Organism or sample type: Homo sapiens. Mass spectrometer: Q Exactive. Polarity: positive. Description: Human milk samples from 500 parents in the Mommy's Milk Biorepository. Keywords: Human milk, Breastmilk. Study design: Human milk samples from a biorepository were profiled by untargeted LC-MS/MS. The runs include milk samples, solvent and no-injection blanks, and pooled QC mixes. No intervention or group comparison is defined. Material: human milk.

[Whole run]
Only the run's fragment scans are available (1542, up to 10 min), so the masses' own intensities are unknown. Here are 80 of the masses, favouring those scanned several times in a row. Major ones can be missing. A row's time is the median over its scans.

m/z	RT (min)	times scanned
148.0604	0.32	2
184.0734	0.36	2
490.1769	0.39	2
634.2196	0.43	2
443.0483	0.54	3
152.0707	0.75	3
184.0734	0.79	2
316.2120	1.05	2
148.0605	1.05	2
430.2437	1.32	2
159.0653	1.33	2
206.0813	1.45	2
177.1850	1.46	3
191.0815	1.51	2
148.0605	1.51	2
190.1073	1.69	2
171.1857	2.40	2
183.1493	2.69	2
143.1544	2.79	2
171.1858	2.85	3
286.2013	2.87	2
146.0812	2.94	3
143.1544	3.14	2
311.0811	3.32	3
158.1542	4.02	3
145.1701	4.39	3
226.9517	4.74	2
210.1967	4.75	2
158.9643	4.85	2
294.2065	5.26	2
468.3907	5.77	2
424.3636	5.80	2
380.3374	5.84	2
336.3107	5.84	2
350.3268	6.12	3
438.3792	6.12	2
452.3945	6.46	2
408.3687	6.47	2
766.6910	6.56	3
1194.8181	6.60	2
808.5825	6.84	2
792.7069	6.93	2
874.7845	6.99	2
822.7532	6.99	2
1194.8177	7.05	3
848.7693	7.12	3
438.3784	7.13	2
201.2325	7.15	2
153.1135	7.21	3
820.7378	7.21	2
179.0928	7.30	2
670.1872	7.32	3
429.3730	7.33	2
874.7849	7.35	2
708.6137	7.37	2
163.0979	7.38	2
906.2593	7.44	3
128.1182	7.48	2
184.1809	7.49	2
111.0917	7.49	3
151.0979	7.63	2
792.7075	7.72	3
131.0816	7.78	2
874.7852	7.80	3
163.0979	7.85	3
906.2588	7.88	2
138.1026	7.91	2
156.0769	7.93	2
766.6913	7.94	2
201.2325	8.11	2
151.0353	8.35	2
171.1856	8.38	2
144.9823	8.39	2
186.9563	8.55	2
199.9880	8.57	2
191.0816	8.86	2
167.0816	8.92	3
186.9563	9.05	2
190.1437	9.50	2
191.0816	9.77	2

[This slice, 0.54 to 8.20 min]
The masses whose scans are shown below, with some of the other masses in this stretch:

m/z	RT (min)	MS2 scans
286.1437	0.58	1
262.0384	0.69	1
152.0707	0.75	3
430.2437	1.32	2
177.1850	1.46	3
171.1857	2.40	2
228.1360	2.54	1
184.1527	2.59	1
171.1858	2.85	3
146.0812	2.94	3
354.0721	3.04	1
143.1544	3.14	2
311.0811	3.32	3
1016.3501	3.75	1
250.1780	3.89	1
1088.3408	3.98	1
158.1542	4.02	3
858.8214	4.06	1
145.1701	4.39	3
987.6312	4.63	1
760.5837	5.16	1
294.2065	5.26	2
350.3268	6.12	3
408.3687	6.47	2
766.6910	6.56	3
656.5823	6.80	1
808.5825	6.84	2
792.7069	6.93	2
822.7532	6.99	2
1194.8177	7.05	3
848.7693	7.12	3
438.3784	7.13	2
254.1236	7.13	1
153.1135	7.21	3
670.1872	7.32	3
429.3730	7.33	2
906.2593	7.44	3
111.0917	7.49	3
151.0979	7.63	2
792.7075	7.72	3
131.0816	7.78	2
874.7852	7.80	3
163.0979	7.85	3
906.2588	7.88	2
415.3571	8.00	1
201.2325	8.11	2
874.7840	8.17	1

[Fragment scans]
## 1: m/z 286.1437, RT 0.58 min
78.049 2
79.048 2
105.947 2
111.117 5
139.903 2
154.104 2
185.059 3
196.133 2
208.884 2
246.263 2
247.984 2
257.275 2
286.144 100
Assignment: Tentative composition C17H20NO3+. A better scan would help confirm this.

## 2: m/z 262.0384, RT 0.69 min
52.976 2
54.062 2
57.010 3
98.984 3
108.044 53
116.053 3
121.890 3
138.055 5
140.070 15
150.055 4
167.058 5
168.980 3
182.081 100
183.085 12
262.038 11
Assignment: Ion C9H12NO6S+, likely [M+H]+ of C9H11NO6S; structure open. Likely class: Organic sulfuric acids and derivatives.
Fragment ions: 262.038: C9H12NO6S+ (precursor) | 182.081: C9H12NO3+ (SO3 lost) | 140.070: C7H10NO2+ | 138.055: C7H8NO2+ | 108.044: C6H6NO+
Structure candidates for C9H11NO6S [M+H]+, most likely first: 44% (4-acetamido-2-methoxyphenyl) hydrogen sulfate, COc1cc(NC(C)=O)ccc1OS(=O)(=O)O | 8% COc1ccc(NC(C)=O)cc1OS(=O)(=O)O (in silico) | 48% other

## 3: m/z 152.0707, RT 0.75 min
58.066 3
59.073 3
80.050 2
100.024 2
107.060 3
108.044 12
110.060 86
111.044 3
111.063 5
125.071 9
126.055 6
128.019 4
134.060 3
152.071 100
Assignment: Composition C8H10NO2+; not identified further.
Fragment ions: 152.071: C8H10NO2+ (precursor) | 126.055: C6H8NO2+ (C2H2 lost) | 110.060: C6H8NO+ (C2H2O lost) | 108.044: C6H6NO+ (C2H4O lost)

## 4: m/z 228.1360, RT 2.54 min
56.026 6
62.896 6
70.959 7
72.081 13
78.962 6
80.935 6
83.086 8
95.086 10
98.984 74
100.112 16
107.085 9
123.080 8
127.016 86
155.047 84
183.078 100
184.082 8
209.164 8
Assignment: Ion C8H23NO4P+, likely [M+NH4]+ of C8H19O4P; structure open. Likely class: Organic phosphoric acids and derivatives.
Fragment ions: 183.078: C6H16O4P+ (C2H7N lost) | 155.047: C4H12O4P+ (C4H11N lost) | 127.016: C2H8O4P+ | 123.080: C8H11O+ | 107.085: C8H11+ | 98.984: H4O4P+ | 95.086: C7H11+ | 83.086: C6H11+
Structure candidates for C8H19O4P [M+NH4]+, most likely first: 40% butyl diethyl phosphate, CCCCOP(=O)(OCC)OCC | 3% diethyl 2-methylpropyl phosphate, CCOP(=O)(OCC)OCC(C)C | 57% other

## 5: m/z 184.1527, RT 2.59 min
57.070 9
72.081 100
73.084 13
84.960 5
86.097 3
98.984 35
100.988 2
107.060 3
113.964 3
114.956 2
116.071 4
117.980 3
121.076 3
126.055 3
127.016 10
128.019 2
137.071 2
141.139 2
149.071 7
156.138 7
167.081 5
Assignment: Ion C10H19N2O+, likely [M+H]+ of C10H18N2O; structure open. What was isolated is the M+1 isotope of that ion.

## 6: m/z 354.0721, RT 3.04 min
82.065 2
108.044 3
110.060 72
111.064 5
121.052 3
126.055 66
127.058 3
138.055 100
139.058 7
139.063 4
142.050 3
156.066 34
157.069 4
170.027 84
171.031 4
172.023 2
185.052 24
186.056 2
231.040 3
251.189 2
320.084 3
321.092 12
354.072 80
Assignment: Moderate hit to 4'-O-Demethyl pantoprazole sulfide, COc1c(CSc2nc3ccc(OC(F)F)cc3[nH]2)[nH]ccc1=O; C15H13F2N3O3S as [M+H]+. The formula is firmer than the structure.
Fragment ions: 354.072: C15H14F2N3O3S+ (precursor) | 321.092: C15H13F2N3O3+• | 320.084: C15H12F2N3O3+ (H2S lost) | 231.040: C9H9F2N2OS+ | 170.027: C7H8NO2S+ | 138.055: C7H8NO2+ | 126.055: C6H8NO2+ | 110.060: C6H8NO+ | 108.044: C6H6NO+

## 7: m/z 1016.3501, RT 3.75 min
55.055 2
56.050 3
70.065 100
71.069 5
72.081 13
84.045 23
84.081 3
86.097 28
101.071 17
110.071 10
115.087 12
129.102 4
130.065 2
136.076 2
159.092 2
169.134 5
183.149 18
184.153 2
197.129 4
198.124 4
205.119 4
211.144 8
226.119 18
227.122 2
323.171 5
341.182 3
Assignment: By mass alone: 115.087 C5H11N2O+, 110.071 C5H8N3+, 101.071 C4H9N2O+, 86.097 C5H12N+, 84.045 C4H6NO+, 72.081 C4H10N+, 70.065 C4H8N+.

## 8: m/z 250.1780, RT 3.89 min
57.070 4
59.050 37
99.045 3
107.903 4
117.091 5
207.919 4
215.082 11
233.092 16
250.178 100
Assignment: Composition C13H25NNaO2+; not identified further. This ion alone may not settle the call.
Fragment ions: 250.178: C13H25NNaO2+ (precursor) | 117.091: C6H13O2+ | 99.045: C5H7O2+ | 59.050: C3H7O+ | 57.070: C4H9+

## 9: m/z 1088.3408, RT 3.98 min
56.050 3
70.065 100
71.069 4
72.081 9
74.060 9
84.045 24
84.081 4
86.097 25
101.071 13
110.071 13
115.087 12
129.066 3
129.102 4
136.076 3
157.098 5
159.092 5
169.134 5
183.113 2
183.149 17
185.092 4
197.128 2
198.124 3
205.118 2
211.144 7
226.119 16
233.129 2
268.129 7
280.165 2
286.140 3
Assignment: By mass alone: 169.134 C9H17N2O+, 115.087 C5H11N2O+, 110.071 C5H8N3+, 101.071 C4H9N2O+, 86.097 C5H12N+, 84.045 C4H6NO+, 74.060 C3H8NO+, 72.081 C4H10N+, 70.065 C4H8N+.

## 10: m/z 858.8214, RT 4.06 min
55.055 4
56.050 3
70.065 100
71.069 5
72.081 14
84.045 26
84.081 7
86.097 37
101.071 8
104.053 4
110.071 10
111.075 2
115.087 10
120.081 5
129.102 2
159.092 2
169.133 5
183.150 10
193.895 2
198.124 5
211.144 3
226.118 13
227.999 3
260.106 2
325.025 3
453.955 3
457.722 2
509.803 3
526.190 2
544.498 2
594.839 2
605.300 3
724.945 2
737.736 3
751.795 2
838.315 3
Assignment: By mass alone: 115.087 C5H11N2O+, 110.071 C5H8N3+, 101.071 C4H9N2O+, 86.097 C5H12N+, 84.081 C5H10N+, 84.045 C4H6NO+, 72.081 C4H10N+, 70.065 C4H8N+.

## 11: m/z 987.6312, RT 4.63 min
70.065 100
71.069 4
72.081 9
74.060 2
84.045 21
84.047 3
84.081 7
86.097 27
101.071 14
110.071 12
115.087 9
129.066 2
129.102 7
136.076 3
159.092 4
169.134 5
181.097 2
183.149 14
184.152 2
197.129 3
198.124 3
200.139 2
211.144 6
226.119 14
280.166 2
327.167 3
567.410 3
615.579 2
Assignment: By mass alone: 129.102 C6H13N2O+, 115.087 C5H11N2O+, 110.071 C5H8N3+, 101.071 C4H9N2O+, 86.097 C5H12N+, 84.081 C5H10N+, 84.045 C4H6NO+, 72.081 C4H10N+, 70.065 C4H8N+.

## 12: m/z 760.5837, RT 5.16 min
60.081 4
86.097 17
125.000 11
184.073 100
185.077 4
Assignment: PC 34:1, C42H82NO8P, [M+H]+; phosphatidylcholine by its class-specific fragments.
Fragment ions: 184.073: C5H15NO4P+ | 125.000: C2H6O4P+ | 86.097: C5H12N+ | 60.081: C3H10N+

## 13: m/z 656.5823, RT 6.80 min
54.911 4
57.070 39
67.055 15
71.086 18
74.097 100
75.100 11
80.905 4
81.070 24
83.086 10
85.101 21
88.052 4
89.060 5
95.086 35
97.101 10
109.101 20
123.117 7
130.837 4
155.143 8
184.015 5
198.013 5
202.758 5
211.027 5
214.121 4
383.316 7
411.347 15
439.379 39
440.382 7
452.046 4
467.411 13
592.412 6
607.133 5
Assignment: Composition C39H78NO6+; not identified further. Likely class: Glycerolipids.
Fragment ions: 467.411: C29H55O4+ | 439.379: C27H51O4+ | 411.347: C25H47O4+ | 383.316: C23H43O4+ | 155.143: C10H19O+ | 123.117: C9H15+ | 109.101: C8H13+ | 97.101: C7H13+ | 95.086: C7H11+ | 85.101: C6H13+ | 83.086: C6H11+ | 81.070: C6H9+ | 71.086: C5H11+ | 67.055: C5H7+ | 57.070: C4H9+

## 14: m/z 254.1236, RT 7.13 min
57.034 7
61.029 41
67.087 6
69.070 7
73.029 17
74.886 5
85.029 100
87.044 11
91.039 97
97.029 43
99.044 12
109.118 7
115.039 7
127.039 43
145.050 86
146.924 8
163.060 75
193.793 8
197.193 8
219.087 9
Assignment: Ion C9H20NO7+, likely [M+NH4]+ of C9H16O7; structure open.
Fragment ions: 219.087: C9H15O6+ (H2O + NH3 lost) | 163.060: C6H11O5+ (C3H9NO2 lost) | 145.050: C6H9O4+ | 127.039: C6H7O3+ | 115.039: C5H7O3+ | 99.044: C5H7O2+ | 97.029: C5H5O2+ | 91.039: C3H7O3+ | 87.044: C4H7O2+ | 85.029: C4H5O2+ | 73.029: C3H5O2+ | 69.070: C5H9+ | 61.029: C2H5O2+ | 57.034: C3H5O+
Structure candidates for C9H16O7 [M+NH4]+, most likely first: 14% CC(=O)COC1OC(CO)C(O)C(O)C1O | 8% 2-(hydroxymethyl)-6-(oxiran-2-ylmethoxy)oxane-3,4,5-triol, OCC1OC(OCC2CO2)C(O)C(O)C1O | 3% COC1COC2C(O1)OC(CO)C(O)C2O | 75% other

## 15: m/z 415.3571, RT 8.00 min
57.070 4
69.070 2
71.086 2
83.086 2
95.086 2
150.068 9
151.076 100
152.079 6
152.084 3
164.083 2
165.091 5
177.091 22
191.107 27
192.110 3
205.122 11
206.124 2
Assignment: Tentative composition C28H47O2+. Likely class: Prenol lipids.
Fragment ions: 205.122: C13H17O2+ | 191.107: C12H15O2+ | 177.091: C11H13O2+ | 165.091: C10H13O2+ | 151.076: C9H11O2+ | 57.070: C4H9+

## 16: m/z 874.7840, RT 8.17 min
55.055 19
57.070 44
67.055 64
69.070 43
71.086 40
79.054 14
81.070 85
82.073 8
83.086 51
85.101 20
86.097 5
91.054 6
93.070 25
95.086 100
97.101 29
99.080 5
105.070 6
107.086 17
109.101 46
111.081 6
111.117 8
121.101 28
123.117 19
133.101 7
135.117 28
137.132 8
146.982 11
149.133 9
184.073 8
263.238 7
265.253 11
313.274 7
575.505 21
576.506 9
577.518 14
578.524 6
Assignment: Composition C55H104NO6+; not identified further. Likely class: Glycerolipids.
Fragment ions: 575.505: C37H67O4+ | 313.274: C19H37O3+ | 265.253: C18H33O+ | 263.238: C18H31O+ | 149.133: C11H17+ | 137.132: C10H17+ | 135.117: C10H15+ | 133.101: C10H13+ | 123.117: C9H15+ | 121.101: C9H13+ | 111.117: C8H15+ | 111.081: C7H11O+ | 109.101: C8H13+ | 107.086: C8H11+ | 105.070: C8H9+ | 99.080: C6H11O+ | 97.101: C7H13+ | 95.086: C7H11+ | 93.070: C7H9+ | 91.054: C7H7+ | 85.101: C6H13+ | 83.086: C6H11+ | 81.070: C6H9+ | 79.054: C6H7+ | 71.086: C5H11+ | 69.070: C5H9+ | 67.055: C5H7+ | 57.070: C4H9+ | 55.055: C4H7+

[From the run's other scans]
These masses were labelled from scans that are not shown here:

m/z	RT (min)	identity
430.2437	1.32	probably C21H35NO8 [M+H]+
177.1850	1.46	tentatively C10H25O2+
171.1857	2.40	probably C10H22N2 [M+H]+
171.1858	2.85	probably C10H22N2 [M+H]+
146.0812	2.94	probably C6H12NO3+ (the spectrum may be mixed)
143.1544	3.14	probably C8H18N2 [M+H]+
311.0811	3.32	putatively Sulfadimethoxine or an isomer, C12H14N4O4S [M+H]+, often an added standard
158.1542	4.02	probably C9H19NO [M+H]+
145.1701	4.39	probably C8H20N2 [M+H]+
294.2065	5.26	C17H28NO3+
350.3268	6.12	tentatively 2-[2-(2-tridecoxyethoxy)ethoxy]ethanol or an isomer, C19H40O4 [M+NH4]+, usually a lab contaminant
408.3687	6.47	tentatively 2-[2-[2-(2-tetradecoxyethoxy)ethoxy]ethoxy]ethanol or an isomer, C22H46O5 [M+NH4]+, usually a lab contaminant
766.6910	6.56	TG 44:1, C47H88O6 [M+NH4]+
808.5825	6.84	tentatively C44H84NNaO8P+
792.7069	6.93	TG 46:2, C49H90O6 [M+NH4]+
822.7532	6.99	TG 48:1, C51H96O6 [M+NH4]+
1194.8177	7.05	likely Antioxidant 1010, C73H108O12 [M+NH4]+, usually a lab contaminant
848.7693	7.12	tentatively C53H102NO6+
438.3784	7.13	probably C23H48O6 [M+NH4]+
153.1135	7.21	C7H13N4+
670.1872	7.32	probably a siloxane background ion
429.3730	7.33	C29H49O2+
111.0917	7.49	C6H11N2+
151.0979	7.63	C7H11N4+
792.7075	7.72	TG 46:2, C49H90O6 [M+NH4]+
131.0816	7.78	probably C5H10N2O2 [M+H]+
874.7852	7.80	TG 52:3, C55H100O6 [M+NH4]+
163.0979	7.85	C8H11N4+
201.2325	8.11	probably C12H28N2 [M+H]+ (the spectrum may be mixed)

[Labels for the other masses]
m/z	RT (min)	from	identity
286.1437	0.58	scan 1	tentatively C17H20NO3+
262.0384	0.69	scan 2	probably C9H11NO6S [M+H]+
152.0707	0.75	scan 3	C8H10NO2+
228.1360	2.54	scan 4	probably C8H19O4P [M+NH4]+
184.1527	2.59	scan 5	perhaps an isotope peak of C10H19N2O+
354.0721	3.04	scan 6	tentatively 4'-O-Demethyl pantoprazole sulfide or an isomer, C15H13F2N3O3S [M+H]+
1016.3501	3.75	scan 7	unknown
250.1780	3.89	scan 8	probably C13H25NNaO2+
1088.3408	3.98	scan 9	unknown
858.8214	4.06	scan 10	unknown
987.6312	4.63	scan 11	unknown
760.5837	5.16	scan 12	PC 34:1, C42H82NO8P [M+H]+
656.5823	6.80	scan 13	C39H78NO6+
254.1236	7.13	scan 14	probably C9H16O7 [M+NH4]+
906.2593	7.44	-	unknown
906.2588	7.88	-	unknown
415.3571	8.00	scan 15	tentatively C28H47O2+
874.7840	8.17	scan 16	C55H104NO6+